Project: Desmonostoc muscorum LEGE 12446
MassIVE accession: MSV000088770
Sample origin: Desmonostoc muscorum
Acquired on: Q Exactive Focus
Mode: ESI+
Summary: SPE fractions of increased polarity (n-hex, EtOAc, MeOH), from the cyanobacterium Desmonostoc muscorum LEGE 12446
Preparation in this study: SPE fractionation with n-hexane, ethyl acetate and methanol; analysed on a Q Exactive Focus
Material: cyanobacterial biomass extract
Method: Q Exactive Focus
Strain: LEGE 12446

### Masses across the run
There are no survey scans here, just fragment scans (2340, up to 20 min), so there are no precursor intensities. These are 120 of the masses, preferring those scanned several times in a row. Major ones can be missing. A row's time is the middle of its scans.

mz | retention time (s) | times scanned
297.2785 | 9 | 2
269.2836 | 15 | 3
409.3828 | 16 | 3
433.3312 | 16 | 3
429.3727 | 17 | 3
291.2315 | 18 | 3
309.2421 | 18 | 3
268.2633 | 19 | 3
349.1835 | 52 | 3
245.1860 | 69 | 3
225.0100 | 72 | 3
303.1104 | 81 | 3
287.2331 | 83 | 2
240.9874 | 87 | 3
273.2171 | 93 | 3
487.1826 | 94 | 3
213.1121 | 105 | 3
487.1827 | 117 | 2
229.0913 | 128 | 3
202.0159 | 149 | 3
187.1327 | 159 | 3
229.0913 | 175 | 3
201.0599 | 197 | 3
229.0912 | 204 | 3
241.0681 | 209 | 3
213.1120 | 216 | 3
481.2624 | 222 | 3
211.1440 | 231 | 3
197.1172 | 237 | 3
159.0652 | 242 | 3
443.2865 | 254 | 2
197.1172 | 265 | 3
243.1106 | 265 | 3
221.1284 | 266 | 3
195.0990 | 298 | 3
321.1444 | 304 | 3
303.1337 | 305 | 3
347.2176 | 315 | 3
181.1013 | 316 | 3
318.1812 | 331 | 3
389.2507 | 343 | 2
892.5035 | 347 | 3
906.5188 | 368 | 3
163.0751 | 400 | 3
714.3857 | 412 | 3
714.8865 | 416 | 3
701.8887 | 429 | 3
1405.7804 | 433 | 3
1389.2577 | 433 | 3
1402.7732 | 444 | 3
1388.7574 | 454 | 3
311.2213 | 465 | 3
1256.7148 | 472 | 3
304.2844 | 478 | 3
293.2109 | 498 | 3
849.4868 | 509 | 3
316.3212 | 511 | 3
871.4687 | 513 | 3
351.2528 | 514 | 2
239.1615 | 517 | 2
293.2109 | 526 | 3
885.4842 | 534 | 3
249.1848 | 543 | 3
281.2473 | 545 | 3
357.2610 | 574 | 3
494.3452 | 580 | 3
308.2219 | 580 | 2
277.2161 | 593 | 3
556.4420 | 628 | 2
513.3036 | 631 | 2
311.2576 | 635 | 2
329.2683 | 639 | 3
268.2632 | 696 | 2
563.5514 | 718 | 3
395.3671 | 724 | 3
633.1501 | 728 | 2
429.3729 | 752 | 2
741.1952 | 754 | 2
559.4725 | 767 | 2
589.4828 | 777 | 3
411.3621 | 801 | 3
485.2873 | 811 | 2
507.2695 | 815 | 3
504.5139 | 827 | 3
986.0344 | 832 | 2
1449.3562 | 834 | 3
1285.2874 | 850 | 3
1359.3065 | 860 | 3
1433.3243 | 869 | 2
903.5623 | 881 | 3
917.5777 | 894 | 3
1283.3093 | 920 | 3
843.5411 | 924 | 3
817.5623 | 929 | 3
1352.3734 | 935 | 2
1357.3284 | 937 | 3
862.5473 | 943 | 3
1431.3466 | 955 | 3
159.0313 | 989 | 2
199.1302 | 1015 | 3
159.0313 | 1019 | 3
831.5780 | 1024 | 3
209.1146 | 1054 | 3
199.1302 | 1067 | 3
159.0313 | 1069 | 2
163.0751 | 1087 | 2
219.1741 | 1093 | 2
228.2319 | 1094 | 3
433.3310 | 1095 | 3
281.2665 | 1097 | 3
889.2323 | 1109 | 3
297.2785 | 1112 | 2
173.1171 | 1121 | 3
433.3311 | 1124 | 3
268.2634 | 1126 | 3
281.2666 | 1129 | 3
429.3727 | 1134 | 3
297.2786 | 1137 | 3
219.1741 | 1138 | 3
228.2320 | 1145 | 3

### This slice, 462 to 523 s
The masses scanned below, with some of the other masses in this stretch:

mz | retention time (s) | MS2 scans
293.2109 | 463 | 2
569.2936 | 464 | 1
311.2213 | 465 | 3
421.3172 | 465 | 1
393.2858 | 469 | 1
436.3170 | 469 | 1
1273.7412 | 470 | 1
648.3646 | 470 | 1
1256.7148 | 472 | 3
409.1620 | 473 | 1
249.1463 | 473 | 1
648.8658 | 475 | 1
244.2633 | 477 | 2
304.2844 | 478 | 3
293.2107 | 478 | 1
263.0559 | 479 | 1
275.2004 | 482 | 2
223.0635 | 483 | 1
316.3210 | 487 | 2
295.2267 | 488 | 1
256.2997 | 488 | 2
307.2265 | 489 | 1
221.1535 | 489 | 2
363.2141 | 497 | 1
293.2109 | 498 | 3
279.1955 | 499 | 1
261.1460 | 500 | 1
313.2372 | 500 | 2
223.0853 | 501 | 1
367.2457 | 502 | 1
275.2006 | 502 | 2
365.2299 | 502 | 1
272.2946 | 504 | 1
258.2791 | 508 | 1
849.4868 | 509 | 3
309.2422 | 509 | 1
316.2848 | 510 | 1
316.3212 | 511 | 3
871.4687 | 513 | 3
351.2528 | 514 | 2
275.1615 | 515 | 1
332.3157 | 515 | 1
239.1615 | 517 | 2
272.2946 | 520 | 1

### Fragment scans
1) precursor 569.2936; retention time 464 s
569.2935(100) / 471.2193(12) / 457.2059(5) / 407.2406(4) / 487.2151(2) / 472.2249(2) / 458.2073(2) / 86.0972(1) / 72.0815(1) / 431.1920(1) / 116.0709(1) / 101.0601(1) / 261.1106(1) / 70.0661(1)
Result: Low-mass fragments fit 116.0709 C5H10NO2+, 101.0601 C5H9O2+, 86.0972 C5H12N+, 72.0815 C4H10N+.

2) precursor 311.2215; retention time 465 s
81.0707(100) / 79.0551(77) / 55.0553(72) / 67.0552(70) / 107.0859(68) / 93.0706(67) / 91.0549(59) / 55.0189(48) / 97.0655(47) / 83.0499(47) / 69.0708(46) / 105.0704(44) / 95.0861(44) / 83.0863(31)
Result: Composition C18H31O4+; not identified further.
Fragment ions:
  107.0859 C8H11+
  105.0704 C8H9+
  97.0655 C6H9O+
  95.0861 C7H11+
  93.0706 C7H9+
  91.0549 C7H7+
  83.0863 C6H11+
  83.0499 C5H7O+
  81.0707 C6H9+
  79.0551 C6H7+
  69.0708 C5H9+
  67.0552 C5H7+
  55.0553 C4H7+
  55.0189 C3H3O+
Possible structures for C18H30O4 [M+H]+ (probability):
  0.18 Sterebin A, CC(=O)C=CC1C(C)(O)C(O)C(O)C2C(C)(C)CCCC21C
  0.82 other

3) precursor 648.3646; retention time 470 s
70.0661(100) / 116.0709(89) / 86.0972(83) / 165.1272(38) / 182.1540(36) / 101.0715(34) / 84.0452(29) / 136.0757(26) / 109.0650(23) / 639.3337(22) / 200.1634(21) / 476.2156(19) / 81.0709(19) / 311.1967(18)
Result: Low-mass fragments fit 116.0709 C5H10NO2+, 109.0650 C7H9O+, 101.0715 C4H9N2O+, 86.0972 C5H12N+, 84.0452 C4H6NO+, 81.0709 C6H9+, 70.0661 C4H8N+.

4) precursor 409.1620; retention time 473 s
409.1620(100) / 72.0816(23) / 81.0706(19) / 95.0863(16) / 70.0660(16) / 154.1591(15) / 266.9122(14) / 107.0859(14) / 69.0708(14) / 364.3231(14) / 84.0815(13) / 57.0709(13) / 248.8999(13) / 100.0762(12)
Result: Low-mass fragments fit 107.0859 C8H11+, 100.0762 C5H10NO+, 95.0863 C7H11+, 84.0815 C5H10N+, 81.0706 C6H9+, 72.0816 C4H10N+, 70.0660 C4H8N+, 69.0708 C5H9+.

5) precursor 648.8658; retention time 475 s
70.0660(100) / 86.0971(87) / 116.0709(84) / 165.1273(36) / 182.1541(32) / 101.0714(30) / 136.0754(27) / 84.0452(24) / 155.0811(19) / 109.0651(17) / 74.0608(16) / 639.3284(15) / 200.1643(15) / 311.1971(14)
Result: Low-mass fragments fit 116.0709 C5H10NO2+, 109.0651 C7H9O+, 101.0714 C4H9N2O+, 86.0971 C5H12N+, 84.0452 C4H6NO+, 74.0608 C3H8NO+, 70.0660 C4H8N+.

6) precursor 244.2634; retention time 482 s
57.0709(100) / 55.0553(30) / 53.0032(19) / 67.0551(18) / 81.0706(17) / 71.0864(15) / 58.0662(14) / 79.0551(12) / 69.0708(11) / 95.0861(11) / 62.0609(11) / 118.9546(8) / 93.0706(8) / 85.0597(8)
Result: C15H34NO+; most likely C15H30O as [M+NH4]+. No structure assigned.
Fragment ions:
  95.0861 C7H11+
  81.0706 C6H9+
  71.0864 C5H11+
  69.0708 C5H9+
  67.0551 C5H7+
  57.0709 C4H9+
  55.0553 C4H7+

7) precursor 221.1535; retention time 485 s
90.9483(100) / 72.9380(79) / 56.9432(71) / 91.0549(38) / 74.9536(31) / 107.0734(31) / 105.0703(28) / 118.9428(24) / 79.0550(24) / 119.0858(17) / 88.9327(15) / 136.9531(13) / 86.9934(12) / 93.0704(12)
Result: Low-mass fragments fit 119.0858 C9H11+, 105.0703 C8H9+, 93.0704 C7H9+, 91.0549 C7H7+, 79.0550 C6H7+.

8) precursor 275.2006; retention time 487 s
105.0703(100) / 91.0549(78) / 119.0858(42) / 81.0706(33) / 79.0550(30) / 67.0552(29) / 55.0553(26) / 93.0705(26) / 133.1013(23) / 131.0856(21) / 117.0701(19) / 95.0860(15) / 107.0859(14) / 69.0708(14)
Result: Composition C18H27O2+; not identified further. Likely class: Fatty Acyls.
Fragment ions:
  133.1013 C10H13+
  131.0856 C10H11+
  119.0858 C9H11+
  117.0701 C9H9+
  107.0859 C8H11+
  105.0703 C8H9+
  95.0860 C7H11+
  93.0705 C7H9+
  91.0549 C7H7+
  81.0706 C6H9+
  79.0550 C6H7+
  69.0708 C5H9+
  67.0552 C5H7+
  55.0553 C4H7+

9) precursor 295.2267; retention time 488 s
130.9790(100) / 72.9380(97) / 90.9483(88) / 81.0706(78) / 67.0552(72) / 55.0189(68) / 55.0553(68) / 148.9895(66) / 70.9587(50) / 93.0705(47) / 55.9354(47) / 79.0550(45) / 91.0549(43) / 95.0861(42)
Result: Low-mass fragments fit 95.0861 C7H11+, 93.0705 C7H9+, 91.0549 C7H7+, 81.0706 C6H9+, 79.0550 C6H7+, 67.0552 C5H7+.

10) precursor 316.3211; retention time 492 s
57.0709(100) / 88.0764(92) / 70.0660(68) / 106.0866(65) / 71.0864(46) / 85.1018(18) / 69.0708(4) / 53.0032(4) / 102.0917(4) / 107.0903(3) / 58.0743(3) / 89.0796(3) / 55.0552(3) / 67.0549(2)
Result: Composition C19H42NO2+; not identified further.
Fragment ions:
  85.1018 C6H13+
  71.0864 C5H11+
  69.0708 C5H9+
  57.0709 C4H9+

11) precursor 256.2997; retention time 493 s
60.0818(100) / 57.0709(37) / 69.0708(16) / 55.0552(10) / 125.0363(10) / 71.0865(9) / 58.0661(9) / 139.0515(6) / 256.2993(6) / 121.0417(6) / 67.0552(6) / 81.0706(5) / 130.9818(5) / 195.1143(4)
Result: Composition C17H38N+; not identified further.
Fragment ions:
  256.2993 precursor
  71.0865 C5H11+
  69.0708 C5H9+
  57.0709 C4H9+
  55.0552 C4H7+

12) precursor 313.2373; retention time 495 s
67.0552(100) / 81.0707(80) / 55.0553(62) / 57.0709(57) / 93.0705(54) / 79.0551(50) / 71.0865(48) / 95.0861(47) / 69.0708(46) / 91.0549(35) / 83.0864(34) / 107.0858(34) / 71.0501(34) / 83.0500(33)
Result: Composition C18H33O4+; not identified further.
Fragment ions:
  107.0858 C8H11+
  95.0861 C7H11+
  93.0705 C7H9+
  91.0549 C7H7+
  83.0864 C6H11+
  83.0500 C5H7O+
  81.0707 C6H9+
  79.0551 C6H7+
  71.0865 C5H11+
  71.0501 C4H7O+
  69.0708 C5H9+
  67.0552 C5H7+
  57.0709 C4H9+
  55.0553 C4H7+

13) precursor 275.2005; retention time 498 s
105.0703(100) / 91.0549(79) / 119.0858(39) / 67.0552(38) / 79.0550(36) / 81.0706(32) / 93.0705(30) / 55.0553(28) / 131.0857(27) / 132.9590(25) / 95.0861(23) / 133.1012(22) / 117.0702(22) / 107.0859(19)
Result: Composition C18H27O2+; not identified further. Another ion of the same compound would help confirm this.
Fragment ions:
  133.1012 C10H13+
  131.0857 C10H11+
  119.0858 C9H11+
  117.0702 C9H9+
  107.0859 C8H11+
  105.0703 C8H9+
  95.0861 C7H11+
  93.0705 C7H9+
  91.0549 C7H7+
  81.0706 C6H9+
  79.0550 C6H7+
  67.0552 C5H7+
  55.0553 C4H7+

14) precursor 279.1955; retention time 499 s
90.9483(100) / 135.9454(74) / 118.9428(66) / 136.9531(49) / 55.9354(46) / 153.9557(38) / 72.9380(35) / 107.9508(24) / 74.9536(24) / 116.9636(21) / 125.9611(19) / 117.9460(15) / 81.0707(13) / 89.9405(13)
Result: Low-mass fragments fit 81.0707 C6H9+.

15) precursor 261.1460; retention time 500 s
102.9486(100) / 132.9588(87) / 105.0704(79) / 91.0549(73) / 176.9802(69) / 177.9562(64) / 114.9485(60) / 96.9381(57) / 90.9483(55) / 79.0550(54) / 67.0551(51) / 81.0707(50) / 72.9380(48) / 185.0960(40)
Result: Low-mass fragments fit 105.0704 C8H9+, 91.0549 C7H7+, 81.0707 C6H9+, 79.0550 C6H7+, 67.0551 C5H7+.

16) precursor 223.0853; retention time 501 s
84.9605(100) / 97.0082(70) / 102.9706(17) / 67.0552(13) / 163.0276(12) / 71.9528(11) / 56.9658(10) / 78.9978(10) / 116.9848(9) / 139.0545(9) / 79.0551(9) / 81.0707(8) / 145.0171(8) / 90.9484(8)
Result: Low-mass fragments fit 81.0707 C6H9+, 79.0551 C6H7+.

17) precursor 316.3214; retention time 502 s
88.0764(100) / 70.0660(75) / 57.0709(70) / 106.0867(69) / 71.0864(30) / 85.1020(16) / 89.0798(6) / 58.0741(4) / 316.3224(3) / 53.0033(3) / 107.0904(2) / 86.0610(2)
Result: Composition C19H42NO2+; not identified further.
Fragment ions:
  316.3224 precursor
  85.1020 C6H13+
  71.0864 C5H11+
  57.0709 C4H9+

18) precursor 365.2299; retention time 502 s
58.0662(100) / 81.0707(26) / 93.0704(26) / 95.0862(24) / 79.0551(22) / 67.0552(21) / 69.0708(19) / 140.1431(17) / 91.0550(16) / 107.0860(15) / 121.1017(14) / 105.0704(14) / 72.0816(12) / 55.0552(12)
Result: Low-mass fragments fit 121.1017 C9H13+, 107.0860 C8H11+, 105.0704 C8H9+, 95.0862 C7H11+, 93.0704 C7H9+, 91.0550 C7H7+, 81.0707 C6H9+, 79.0551 C6H7+, 72.0816 C4H10N+, 69.0708 C5H9+.

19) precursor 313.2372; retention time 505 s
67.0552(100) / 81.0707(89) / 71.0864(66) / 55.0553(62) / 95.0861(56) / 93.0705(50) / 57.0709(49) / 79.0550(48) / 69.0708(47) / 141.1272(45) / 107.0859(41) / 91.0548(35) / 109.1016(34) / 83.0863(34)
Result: Composition C18H33O4+; not identified further.
Fragment ions:
  141.1272 C9H17O+
  109.1016 C8H13+
  107.0859 C8H11+
  95.0861 C7H11+
  93.0705 C7H9+
  91.0548 C7H7+
  83.0863 C6H11+
  81.0707 C6H9+
  79.0550 C6H7+
  71.0864 C5H11+
  69.0708 C5H9+
  67.0552 C5H7+
  57.0709 C4H9+
  55.0553 C4H7+

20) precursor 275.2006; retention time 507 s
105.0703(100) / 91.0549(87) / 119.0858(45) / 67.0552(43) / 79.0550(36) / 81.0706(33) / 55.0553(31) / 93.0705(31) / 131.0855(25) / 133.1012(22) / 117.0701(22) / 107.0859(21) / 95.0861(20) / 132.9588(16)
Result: Composition C18H27O2+; not identified further. Likely class: Fatty Acyls.
Fragment ions:
  133.1012 C10H13+
  131.0855 C10H11+
  119.0858 C9H11+
  117.0701 C9H9+
  107.0859 C8H11+
  105.0703 C8H9+
  95.0861 C7H11+
  93.0705 C7H9+
  91.0549 C7H7+
  81.0706 C6H9+
  79.0550 C6H7+
  67.0552 C5H7+
  55.0553 C4H7+

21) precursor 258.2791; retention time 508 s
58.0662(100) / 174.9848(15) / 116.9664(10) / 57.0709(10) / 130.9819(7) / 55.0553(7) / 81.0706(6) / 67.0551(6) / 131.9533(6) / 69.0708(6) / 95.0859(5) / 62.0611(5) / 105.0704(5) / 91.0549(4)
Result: Ion formula probably C16H36NO+.
Fragment ions:
  95.0859 C7H11+
  81.0706 C6H9+
  69.0708 C5H9+
  67.0551 C5H7+
  62.0611 C2H8NO+
  58.0662 C3H8N+
  57.0709 C4H9+
  55.0553 C4H7+

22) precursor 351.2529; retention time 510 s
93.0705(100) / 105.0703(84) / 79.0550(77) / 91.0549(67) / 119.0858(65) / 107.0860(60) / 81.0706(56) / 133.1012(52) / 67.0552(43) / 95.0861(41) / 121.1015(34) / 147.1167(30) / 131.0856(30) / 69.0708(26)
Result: Composition C21H35O4+; not identified further.
Fragment ions:
  147.1167 C11H15+
  133.1012 C10H13+
  131.0856 C10H11+
  121.1015 C9H13+
  119.0858 C9H11+
  107.0860 C8H11+
  105.0703 C8H9+
  95.0861 C7H11+
  93.0705 C7H9+
  91.0549 C7H7+
  81.0706 C6H9+
  79.0550 C6H7+
  69.0708 C5H9+
  67.0552 C5H7+

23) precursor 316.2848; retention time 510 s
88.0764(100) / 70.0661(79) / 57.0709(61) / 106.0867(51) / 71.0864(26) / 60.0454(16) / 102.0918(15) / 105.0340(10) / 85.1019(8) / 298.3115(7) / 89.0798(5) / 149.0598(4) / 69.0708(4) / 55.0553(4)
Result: Composition C18H38NO3+; not identified further.
Fragment ions:
  106.0867 C4H12NO2+
  102.0918 C5H12NO+
  88.0764 C4H10NO+
  85.1019 C6H13+
  71.0864 C5H11+
  70.0661 C4H8N+
  69.0708 C5H9+
  60.0454 C2H6NO+
  57.0709 C4H9+
Possible structures for C18H37NO3 [M+H]+ (probability):
  0.24 N,N-bis(2-hydroxyethyl)tetradecanamide, CCCCCCCCCCCCCC(=O)N(CCO)CCO
  0.76 other

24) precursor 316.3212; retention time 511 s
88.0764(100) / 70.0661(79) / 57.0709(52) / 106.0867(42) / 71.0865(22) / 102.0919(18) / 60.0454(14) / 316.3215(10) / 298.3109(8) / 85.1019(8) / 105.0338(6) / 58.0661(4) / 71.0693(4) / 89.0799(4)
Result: Composition C19H42NO2+; not identified further.
Fragment ions:
  316.3215 precursor
  85.1019 C6H13+
  71.0865 C5H11+
  57.0709 C4H9+

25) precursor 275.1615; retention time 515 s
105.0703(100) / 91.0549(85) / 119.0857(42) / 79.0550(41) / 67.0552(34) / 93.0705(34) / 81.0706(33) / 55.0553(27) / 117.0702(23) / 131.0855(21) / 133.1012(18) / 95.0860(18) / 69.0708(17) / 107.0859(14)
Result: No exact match. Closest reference: 8-hydroxy-4-(propan-2-ylidene)-10-oxatricyclo[7.2.1.01,5]dodecane-8-carboxylic acid, CC(C)=C1CCC23COC(C2)C(O)(C(=O)O)CCC13 ([M+Na]+ 289.1410), shifted by -13.9793 (+H2 -O). That gives C15H24O3 ([M+Na]+). The scaffold is a hypothesis.
Fragment ions:
  133.1012 C10H13+
  131.0855 C10H11+
  119.0857 C9H11+
  117.0702 C9H9+
  107.0859 C8H11+
  105.0703 C8H9+
  95.0860 C7H11+
  93.0705 C7H9+
  91.0549 C7H7+
  81.0706 C6H9+
  79.0550 C6H7+
  69.0708 C5H9+
  67.0552 C5H7+
  55.0553 C4H7+

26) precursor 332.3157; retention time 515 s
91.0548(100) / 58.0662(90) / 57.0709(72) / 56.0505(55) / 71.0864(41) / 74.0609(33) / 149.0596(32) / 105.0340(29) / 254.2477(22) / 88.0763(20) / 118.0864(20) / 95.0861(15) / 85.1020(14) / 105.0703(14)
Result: Ion formula probably C19H42NO3+.
Fragment ions:
  118.0864 C5H12NO2+
  105.0703 C8H9+
  95.0861 C7H11+
  91.0548 C7H7+
  88.0763 C4H10NO+
  85.1020 C6H13+
  74.0609 C3H8NO+
  71.0864 C5H11+
  58.0662 C3H8N+
  57.0709 C4H9+
  56.0505 C3H6N+

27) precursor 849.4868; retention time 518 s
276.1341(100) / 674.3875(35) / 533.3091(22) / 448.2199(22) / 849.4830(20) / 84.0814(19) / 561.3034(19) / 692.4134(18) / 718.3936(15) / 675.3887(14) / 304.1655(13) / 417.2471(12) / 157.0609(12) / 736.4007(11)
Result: Tentatively Anabaenopeptin SA7, CCC(C)C(NC(=O)NC1CCCCNC(=O)C(Cc2ccccc2)NC(=O)C(CC(N)=O)N(C)C(=O)C(CCCc2ccccc2)NC(=O)C(C(C)CC)NC1=O)C(=O)O or a related isomer (C44H64N8O9, [M+H]+). Likely class: Carboxylic acids and derivatives.
Fragment ions:
  849.4830 precursor
  736.4007 C42H52N6O6+•
  692.4134 C34H56N6O9+•
  561.3034 C22H41N8O9+
  533.3091 C37H41O3+
  417.2471 C17H33N6O6+
  157.0609 C6H9N2O3+
  84.0814 C5H10N+

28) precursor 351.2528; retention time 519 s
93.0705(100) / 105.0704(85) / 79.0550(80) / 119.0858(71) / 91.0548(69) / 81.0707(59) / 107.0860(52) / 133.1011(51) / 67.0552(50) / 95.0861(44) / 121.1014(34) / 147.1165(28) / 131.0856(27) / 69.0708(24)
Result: Composition C21H35O4+; not identified further.
Fragment ions:
  133.1011 C10H13+
  131.0856 C10H11+
  121.1014 C9H13+
  119.0858 C9H11+
  107.0860 C8H11+
  105.0704 C8H9+
  95.0861 C7H11+
  93.0705 C7H9+
  91.0548 C7H7+
  81.0707 C6H9+
  79.0550 C6H7+
  69.0708 C5H9+
  67.0552 C5H7+

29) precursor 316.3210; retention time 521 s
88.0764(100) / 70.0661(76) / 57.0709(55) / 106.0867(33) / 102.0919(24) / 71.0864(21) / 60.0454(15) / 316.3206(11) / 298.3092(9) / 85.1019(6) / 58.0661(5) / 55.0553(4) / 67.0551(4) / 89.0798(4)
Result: Composition C19H42NO2+; not identified further.
Fragment ions:
  316.3206 precursor
  85.1019 C6H13+
  71.0864 C5H11+
  67.0551 C5H7+
  57.0709 C4H9+
  55.0553 C4H7+

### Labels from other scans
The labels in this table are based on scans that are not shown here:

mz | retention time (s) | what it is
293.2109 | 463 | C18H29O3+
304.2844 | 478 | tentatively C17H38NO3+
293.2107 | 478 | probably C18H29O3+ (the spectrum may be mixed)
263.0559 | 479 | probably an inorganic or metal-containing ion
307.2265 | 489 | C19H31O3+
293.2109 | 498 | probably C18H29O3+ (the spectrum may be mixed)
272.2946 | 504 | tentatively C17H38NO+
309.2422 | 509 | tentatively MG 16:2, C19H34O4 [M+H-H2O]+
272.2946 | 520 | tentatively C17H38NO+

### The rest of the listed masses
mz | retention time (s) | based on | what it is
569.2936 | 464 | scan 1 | unknown
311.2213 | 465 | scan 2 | C18H31O4+
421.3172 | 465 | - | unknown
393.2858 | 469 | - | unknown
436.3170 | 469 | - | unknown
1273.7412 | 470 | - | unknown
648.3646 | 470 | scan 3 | unknown
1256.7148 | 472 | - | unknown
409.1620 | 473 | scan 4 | unknown
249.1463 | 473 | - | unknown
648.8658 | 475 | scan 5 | unknown
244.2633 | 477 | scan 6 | probably C15H30O [M+NH4]+
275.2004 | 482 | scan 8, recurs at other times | C18H27O2+ (perhaps background, or a peak's tail)
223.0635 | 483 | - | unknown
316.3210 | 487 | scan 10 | C19H42NO2+
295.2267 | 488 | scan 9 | unknown
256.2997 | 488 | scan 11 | C17H38N+
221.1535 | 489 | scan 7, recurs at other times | unknown (perhaps background, or a peak's tail)
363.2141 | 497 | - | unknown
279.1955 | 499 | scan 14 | unknown
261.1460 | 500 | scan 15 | unknown
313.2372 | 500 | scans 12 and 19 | C18H33O4+
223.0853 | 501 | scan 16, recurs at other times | unknown (perhaps background, or a peak's tail)
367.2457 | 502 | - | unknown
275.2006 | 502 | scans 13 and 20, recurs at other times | probably C18H27O2+ (perhaps background, or a peak's tail)
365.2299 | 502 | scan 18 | unknown
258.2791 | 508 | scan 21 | tentatively C16H36NO+
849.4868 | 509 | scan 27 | tentatively Anabaenopeptin SA7 or an isomer, C44H64N8O9 [M+H]+
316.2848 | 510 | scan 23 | C18H38NO3+
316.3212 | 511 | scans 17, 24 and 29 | C19H42NO2+
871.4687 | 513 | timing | probably [M+Na]+ of the molecule that gives 849.4868 (tentatively Anabaenopeptin SA7 or an isomer)
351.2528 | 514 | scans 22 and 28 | C21H35O4+
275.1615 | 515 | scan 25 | probably C15H24O3 [M+Na]+
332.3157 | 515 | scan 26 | tentatively C19H42NO3+
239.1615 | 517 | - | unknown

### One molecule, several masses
- At 509 s, 2 masses probably come from one molecule, tentatively Anabaenopeptin SA7 or an isomer (C44H64N8O9): 849.4868 [M+H]+ and 871.4687 [M+Na]+.